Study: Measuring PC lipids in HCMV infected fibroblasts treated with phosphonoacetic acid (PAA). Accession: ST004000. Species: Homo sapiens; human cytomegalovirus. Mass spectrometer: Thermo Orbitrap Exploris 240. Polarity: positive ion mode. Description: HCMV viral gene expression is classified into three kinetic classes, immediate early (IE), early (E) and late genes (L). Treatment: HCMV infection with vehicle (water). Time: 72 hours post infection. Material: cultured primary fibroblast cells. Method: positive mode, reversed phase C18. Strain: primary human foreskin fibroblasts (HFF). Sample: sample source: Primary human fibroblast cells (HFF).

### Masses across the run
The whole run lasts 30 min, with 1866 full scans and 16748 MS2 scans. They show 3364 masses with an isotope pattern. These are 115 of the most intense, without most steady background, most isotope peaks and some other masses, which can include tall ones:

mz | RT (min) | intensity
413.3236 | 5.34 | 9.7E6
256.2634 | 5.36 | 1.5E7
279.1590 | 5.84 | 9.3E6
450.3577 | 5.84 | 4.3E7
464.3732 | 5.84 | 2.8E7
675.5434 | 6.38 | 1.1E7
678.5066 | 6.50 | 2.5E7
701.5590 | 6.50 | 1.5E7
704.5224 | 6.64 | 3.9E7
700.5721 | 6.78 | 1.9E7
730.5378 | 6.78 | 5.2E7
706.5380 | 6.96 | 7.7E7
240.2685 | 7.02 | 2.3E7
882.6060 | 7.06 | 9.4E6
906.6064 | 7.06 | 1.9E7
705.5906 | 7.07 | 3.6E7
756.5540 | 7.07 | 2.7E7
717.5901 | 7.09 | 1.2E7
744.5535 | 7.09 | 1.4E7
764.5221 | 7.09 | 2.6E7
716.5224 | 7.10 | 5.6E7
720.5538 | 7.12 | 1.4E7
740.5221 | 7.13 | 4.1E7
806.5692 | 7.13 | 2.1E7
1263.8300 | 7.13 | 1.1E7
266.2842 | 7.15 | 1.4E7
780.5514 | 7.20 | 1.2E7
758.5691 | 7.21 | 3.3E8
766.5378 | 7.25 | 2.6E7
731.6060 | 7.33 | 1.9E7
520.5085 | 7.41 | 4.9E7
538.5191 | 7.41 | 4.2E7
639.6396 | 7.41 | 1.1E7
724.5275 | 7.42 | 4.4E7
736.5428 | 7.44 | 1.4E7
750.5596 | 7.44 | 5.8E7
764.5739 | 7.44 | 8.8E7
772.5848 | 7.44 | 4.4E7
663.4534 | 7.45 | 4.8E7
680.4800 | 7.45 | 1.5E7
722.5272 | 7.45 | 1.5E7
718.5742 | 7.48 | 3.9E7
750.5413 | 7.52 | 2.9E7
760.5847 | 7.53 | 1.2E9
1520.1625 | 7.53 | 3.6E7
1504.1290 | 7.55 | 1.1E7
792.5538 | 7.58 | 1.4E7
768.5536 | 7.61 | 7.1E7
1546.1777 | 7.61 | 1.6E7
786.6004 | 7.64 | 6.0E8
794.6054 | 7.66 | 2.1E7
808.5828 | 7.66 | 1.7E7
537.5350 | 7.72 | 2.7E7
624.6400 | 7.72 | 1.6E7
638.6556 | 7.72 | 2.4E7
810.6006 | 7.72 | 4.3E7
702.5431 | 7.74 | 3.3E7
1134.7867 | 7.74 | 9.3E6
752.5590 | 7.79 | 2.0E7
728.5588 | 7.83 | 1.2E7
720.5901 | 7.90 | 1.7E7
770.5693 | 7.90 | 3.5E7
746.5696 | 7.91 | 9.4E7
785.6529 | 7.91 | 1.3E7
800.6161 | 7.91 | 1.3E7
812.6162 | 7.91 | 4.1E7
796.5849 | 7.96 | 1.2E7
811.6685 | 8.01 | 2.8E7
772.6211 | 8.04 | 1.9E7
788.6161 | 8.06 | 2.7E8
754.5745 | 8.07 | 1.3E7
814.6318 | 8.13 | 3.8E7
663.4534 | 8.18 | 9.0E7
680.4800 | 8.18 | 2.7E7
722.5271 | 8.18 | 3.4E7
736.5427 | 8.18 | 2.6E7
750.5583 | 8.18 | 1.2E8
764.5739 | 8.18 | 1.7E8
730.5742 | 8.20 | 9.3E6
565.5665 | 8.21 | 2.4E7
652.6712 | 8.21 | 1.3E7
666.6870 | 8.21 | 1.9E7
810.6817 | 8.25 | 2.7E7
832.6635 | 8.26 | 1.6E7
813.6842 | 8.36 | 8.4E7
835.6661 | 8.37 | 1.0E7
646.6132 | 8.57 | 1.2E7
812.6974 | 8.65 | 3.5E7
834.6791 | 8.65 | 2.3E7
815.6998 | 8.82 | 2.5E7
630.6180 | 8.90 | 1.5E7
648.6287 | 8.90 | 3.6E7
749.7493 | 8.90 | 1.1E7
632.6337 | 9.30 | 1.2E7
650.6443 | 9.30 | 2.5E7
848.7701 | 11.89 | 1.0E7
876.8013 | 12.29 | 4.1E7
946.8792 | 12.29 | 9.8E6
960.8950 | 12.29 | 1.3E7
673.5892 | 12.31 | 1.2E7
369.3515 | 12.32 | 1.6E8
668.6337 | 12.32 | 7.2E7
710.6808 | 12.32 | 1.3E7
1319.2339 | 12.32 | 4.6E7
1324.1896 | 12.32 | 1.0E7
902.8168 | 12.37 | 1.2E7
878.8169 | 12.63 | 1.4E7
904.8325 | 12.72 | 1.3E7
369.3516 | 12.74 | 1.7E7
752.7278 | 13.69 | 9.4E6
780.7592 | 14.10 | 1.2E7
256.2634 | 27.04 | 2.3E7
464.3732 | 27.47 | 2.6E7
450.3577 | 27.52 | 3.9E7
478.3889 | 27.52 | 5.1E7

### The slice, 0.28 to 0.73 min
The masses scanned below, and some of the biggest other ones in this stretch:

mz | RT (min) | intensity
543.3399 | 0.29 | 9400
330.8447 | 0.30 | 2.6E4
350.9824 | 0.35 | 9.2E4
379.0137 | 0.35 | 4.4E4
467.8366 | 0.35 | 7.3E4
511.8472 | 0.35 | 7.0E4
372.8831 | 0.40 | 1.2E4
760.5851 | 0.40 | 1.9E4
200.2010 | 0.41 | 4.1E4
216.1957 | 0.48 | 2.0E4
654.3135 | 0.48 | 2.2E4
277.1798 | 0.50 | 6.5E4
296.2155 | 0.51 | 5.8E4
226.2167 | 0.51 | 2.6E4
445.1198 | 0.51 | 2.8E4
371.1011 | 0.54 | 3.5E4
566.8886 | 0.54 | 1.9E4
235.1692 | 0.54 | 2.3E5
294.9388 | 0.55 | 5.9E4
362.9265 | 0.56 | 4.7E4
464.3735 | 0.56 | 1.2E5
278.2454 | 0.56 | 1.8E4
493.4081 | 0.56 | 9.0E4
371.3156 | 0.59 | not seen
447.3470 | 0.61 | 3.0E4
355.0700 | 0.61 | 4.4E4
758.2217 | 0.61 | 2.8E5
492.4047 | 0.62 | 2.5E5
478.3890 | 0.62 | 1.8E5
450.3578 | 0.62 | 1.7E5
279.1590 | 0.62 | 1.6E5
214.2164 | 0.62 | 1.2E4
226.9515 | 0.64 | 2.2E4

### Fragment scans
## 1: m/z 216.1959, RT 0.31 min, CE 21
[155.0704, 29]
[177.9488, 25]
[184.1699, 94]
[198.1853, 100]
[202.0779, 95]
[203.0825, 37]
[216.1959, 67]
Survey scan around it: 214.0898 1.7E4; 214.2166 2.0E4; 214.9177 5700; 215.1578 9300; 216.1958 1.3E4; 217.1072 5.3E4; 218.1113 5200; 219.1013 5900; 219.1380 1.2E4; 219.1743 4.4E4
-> Ion formula C12H26NO2+; adduct and structure open.
Annotated peaks:
m/z 216.1959 C12H26NO2+ (precursor)
m/z 198.1853 C12H24NO+ (H2O lost)
m/z 184.1699 C11H22NO+ (CH4O lost)

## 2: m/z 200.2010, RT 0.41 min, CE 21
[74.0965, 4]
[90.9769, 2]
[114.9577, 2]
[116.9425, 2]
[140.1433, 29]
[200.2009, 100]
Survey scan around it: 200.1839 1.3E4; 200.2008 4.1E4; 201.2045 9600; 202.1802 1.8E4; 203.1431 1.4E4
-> Ion formula C12H26NO+; adduct and structure open.
Annotated peaks:
m/z 200.2009 C12H26NO+ (precursor)
m/z 140.1433 C9H18N+ (C3H8O lost)
m/z 74.0965 C4H12N+ (C8H14O lost)

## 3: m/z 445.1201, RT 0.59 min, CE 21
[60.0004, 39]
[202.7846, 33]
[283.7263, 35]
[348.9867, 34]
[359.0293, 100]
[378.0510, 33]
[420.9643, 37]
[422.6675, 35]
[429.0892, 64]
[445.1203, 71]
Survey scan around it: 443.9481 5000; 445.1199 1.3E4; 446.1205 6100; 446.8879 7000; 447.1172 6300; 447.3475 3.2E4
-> Reads as siloxane background ion. A better scan would help confirm this.

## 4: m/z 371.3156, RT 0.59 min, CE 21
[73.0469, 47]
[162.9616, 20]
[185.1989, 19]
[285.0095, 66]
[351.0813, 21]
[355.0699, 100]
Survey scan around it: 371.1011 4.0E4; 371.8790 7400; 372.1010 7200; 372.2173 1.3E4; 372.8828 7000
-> Reads as siloxane background ion.

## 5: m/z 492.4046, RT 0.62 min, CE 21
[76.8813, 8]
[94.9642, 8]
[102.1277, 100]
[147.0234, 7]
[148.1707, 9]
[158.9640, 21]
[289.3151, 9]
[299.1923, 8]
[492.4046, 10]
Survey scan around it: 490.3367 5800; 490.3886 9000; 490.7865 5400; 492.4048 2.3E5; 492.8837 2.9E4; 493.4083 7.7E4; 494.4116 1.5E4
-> Tentatively CCCCCCNC(=O)CCC(C)C1CCC2C3C(O)CC4CC(O)CCC4(C)C3CC(O)C12C or a related isomer (C30H53NO4, [M+H]+). A better scan would help confirm this.
Chance of each structure for C30H53NO4 [M+H]+:
36% CCCCCCNC(=O)CCC(C)C1CCC2C3C(O)CC4CC(O)CCC4(C)C3CC(O)C12C
5% CCCCCCNC(=O)CCC(C)C1CCC2C3C(O)C(O)C4CC(O)CCC4(C)C3CCC12C (in silico)
59% none of these
Annotated peaks:
m/z 492.4046 C30H54NO4+ (precursor)
m/z 102.1277 C6H16N+

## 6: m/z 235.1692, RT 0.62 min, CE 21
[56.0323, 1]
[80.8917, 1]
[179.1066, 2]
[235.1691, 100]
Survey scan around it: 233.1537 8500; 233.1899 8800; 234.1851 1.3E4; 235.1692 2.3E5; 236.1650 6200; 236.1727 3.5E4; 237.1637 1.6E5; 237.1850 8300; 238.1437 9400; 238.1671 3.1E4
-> Tentative composition C15H23O2+.

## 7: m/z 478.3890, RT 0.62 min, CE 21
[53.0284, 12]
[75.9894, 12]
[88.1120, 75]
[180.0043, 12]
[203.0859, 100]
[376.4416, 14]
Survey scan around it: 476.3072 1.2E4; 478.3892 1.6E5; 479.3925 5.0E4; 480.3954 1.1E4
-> Tentative composition C29H52NO4+.

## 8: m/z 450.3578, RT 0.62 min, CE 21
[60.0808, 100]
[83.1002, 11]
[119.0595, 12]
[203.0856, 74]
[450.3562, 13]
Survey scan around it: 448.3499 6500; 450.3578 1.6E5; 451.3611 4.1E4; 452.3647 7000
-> Tentative composition C27H48NO4+. A better scan would help confirm this.
Annotated peaks:
m/z 450.3562 C27H48NO4+ (precursor)
m/z 60.0808 C3H10N+

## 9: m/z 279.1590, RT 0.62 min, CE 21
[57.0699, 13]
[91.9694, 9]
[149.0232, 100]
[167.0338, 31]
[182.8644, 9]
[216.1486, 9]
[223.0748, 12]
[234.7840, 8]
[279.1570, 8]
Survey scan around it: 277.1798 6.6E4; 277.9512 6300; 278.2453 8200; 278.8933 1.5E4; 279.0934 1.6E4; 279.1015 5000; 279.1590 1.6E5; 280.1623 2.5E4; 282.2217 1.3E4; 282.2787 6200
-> [M+H]+ of C16H22O4; best candidate, uncertain: MEHP, CCCCC(CC)COC(=O)c1ccccc1C(=O)O. Class: Benzene and substituted derivatives.
Chance of each structure for C16H22O4 [M+H]+:
64% MEHP, CCCCC(CC)COC(=O)c1ccccc1C(=O)O
4% Octyl hydrogen phthalate, CCCCCCCCOC(=O)c1ccccc1C(=O)O
32% none of these
Annotated peaks:
m/z 279.1570 C16H23O4+ (precursor)
m/z 167.0338 C8H7O4+ (C8H16 lost)
m/z 149.0232 C8H5O3+ (C8H18O lost)
m/z 57.0699 C4H9+

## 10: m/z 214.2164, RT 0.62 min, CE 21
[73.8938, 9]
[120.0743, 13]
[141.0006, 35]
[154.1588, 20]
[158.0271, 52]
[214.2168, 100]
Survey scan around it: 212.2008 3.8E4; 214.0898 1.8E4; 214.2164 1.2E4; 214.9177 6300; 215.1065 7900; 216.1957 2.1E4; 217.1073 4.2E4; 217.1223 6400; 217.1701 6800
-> Tentative composition C13H28NO+. The spectrum may be mixed.

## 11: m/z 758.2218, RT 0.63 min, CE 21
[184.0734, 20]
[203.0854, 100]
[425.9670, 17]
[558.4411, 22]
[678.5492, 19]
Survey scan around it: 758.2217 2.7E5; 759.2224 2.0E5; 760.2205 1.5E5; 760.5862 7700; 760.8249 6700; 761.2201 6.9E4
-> Reads as siloxane background ion. A better scan would help confirm this.

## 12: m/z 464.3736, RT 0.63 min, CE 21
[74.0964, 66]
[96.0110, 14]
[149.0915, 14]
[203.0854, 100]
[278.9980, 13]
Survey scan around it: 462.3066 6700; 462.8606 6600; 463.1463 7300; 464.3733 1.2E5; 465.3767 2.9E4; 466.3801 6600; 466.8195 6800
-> Tentative composition C28H50NO4+. A better scan would help confirm this.

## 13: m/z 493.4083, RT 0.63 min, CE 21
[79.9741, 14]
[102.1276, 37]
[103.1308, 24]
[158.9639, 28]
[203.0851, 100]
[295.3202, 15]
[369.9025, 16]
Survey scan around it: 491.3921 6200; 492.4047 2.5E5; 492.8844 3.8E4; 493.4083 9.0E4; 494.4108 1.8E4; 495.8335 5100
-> Tentative composition C30H54NO4+. The selected precursor is its M+1 isotope peak.

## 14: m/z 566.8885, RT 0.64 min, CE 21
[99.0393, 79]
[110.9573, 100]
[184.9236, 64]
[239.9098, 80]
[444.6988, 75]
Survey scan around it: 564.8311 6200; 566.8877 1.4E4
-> Reads as salt cluster ion.

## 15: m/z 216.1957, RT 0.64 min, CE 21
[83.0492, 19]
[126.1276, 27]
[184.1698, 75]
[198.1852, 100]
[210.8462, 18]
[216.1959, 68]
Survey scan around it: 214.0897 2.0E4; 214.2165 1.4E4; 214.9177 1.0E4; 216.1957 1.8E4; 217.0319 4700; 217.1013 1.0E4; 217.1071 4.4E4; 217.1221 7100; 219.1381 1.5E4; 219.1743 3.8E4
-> Ion formula C12H26NO2+; adduct and structure open.
Annotated peaks:
m/z 216.1959 C12H26NO2+ (precursor)
m/z 198.1852 C12H24NO+ (H2O lost)
m/z 184.1698 C11H22NO+ (CH4O lost)
m/z 126.1276 C8H16N+ (C4H10O2 lost)
m/z 83.0492 C5H7O+

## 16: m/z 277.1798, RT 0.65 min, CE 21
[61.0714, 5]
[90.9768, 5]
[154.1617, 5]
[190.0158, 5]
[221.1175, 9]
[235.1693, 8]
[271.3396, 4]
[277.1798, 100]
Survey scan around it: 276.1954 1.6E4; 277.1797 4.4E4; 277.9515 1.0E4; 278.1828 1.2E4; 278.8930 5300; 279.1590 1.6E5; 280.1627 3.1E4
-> Tentative composition C17H25O3+.

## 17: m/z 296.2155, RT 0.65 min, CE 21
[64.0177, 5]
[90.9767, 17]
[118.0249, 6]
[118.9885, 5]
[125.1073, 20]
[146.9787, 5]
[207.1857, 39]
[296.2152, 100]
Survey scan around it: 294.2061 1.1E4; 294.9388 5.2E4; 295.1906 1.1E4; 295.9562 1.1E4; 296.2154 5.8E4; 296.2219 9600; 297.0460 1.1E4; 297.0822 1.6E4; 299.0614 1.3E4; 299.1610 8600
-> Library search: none. No confident formula.

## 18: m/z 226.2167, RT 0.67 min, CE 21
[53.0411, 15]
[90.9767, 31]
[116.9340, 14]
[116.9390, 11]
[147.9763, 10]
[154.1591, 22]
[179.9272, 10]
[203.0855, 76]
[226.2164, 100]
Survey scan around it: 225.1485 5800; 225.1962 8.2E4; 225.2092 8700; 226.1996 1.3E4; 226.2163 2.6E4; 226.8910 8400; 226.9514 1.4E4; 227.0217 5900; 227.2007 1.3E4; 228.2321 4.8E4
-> Tentative composition C14H28NO+. A better scan would help confirm this.

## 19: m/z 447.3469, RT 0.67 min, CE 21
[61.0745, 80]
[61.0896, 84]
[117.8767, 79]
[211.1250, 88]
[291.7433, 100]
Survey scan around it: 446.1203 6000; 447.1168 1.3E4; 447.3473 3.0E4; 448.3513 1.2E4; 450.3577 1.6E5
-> Tentative composition C28H47O4+. Much of the strong signal is not assigned to this ion.

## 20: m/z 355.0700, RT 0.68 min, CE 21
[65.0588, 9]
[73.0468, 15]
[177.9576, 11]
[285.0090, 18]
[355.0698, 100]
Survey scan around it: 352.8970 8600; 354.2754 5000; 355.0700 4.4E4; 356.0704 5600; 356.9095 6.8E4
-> Reads as siloxane background ion. A better scan would help confirm this.

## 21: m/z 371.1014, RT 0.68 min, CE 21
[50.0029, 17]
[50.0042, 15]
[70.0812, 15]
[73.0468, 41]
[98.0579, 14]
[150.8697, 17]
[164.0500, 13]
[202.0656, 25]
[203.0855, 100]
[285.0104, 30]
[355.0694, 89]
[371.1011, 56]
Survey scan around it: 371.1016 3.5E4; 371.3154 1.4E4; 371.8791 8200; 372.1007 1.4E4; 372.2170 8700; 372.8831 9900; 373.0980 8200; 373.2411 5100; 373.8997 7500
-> Reads as siloxane background ion.

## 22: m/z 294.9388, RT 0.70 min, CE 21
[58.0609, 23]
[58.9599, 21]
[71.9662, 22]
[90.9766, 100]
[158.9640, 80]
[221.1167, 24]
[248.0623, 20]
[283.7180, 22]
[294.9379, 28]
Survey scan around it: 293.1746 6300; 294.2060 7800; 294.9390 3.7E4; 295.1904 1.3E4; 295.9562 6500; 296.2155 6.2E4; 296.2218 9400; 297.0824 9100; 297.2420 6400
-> Reads as salt cluster ion.

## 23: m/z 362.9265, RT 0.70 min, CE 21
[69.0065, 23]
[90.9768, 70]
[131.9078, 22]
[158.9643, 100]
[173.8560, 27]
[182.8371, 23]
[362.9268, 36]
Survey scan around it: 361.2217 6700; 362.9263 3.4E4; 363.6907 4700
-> Reads as salt cluster ion.

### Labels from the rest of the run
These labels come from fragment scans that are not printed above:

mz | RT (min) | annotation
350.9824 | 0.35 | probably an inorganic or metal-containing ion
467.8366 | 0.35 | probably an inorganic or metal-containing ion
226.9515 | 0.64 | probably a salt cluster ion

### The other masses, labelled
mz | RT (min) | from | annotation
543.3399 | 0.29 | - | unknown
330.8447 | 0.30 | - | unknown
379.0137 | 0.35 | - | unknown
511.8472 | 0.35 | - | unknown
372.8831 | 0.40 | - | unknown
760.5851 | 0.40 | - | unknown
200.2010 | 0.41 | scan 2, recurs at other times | C12H26NO+ (perhaps background, or a peak's tail)
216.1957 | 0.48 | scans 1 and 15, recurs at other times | C12H26NO2+ (perhaps background, or a peak's tail)
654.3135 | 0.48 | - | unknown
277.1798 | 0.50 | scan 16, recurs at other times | tentatively C17H25O3+ (perhaps background, or a peak's tail)
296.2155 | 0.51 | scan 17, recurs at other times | unknown (perhaps background, or a peak's tail)
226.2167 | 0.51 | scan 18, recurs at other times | tentatively C14H28NO+ (perhaps background, or a peak's tail)
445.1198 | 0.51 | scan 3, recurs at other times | probably a siloxane background ion (perhaps background, or a peak's tail)
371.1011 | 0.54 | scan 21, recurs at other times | probably a siloxane background ion (perhaps background, or a peak's tail)
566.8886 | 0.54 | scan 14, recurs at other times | probably a salt cluster ion (perhaps background, or a peak's tail)
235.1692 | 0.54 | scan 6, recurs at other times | tentatively C15H23O2+ (perhaps background, or a peak's tail)
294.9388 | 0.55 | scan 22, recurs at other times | probably a salt cluster ion (perhaps background, or a peak's tail)
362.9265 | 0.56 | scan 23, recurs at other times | probably a salt cluster ion (perhaps background, or a peak's tail)
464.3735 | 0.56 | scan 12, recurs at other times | tentatively C28H50NO4+ (perhaps background, or a peak's tail)
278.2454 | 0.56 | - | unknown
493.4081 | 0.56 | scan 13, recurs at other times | perhaps an isotope peak of C30H54NO4+ (perhaps background, or a peak's tail)
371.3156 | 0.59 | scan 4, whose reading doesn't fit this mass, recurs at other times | unknown (perhaps background, or a peak's tail)
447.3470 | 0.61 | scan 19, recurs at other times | tentatively C28H47O4+ (the spectrum may be mixed) (perhaps background, or a peak's tail)
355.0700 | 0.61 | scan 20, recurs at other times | probably a siloxane background ion (perhaps background, or a peak's tail)
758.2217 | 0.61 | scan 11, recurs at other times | probably a siloxane background ion (perhaps background, or a peak's tail)
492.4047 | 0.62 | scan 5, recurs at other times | tentatively CCCCCCNC(=O)CCC(C)C1CCC2C3C(O)CC4CC(O)CCC4(C)C3CC(O)C12C or an isomer, C30H53NO4 [M+H]+ (perhaps background, or a peak's tail)
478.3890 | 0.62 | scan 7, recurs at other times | tentatively C29H52NO4+ (perhaps background, or a peak's tail)
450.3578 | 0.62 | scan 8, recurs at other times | tentatively C27H48NO4+ (perhaps background, or a peak's tail)
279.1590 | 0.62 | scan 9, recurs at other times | tentatively MEHP, C16H22O4 [M+H]+, usually a lab contaminant (perhaps background, or a peak's tail)
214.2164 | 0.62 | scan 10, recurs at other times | tentatively C13H28NO+ (the spectrum may be mixed) (perhaps background, or a peak's tail)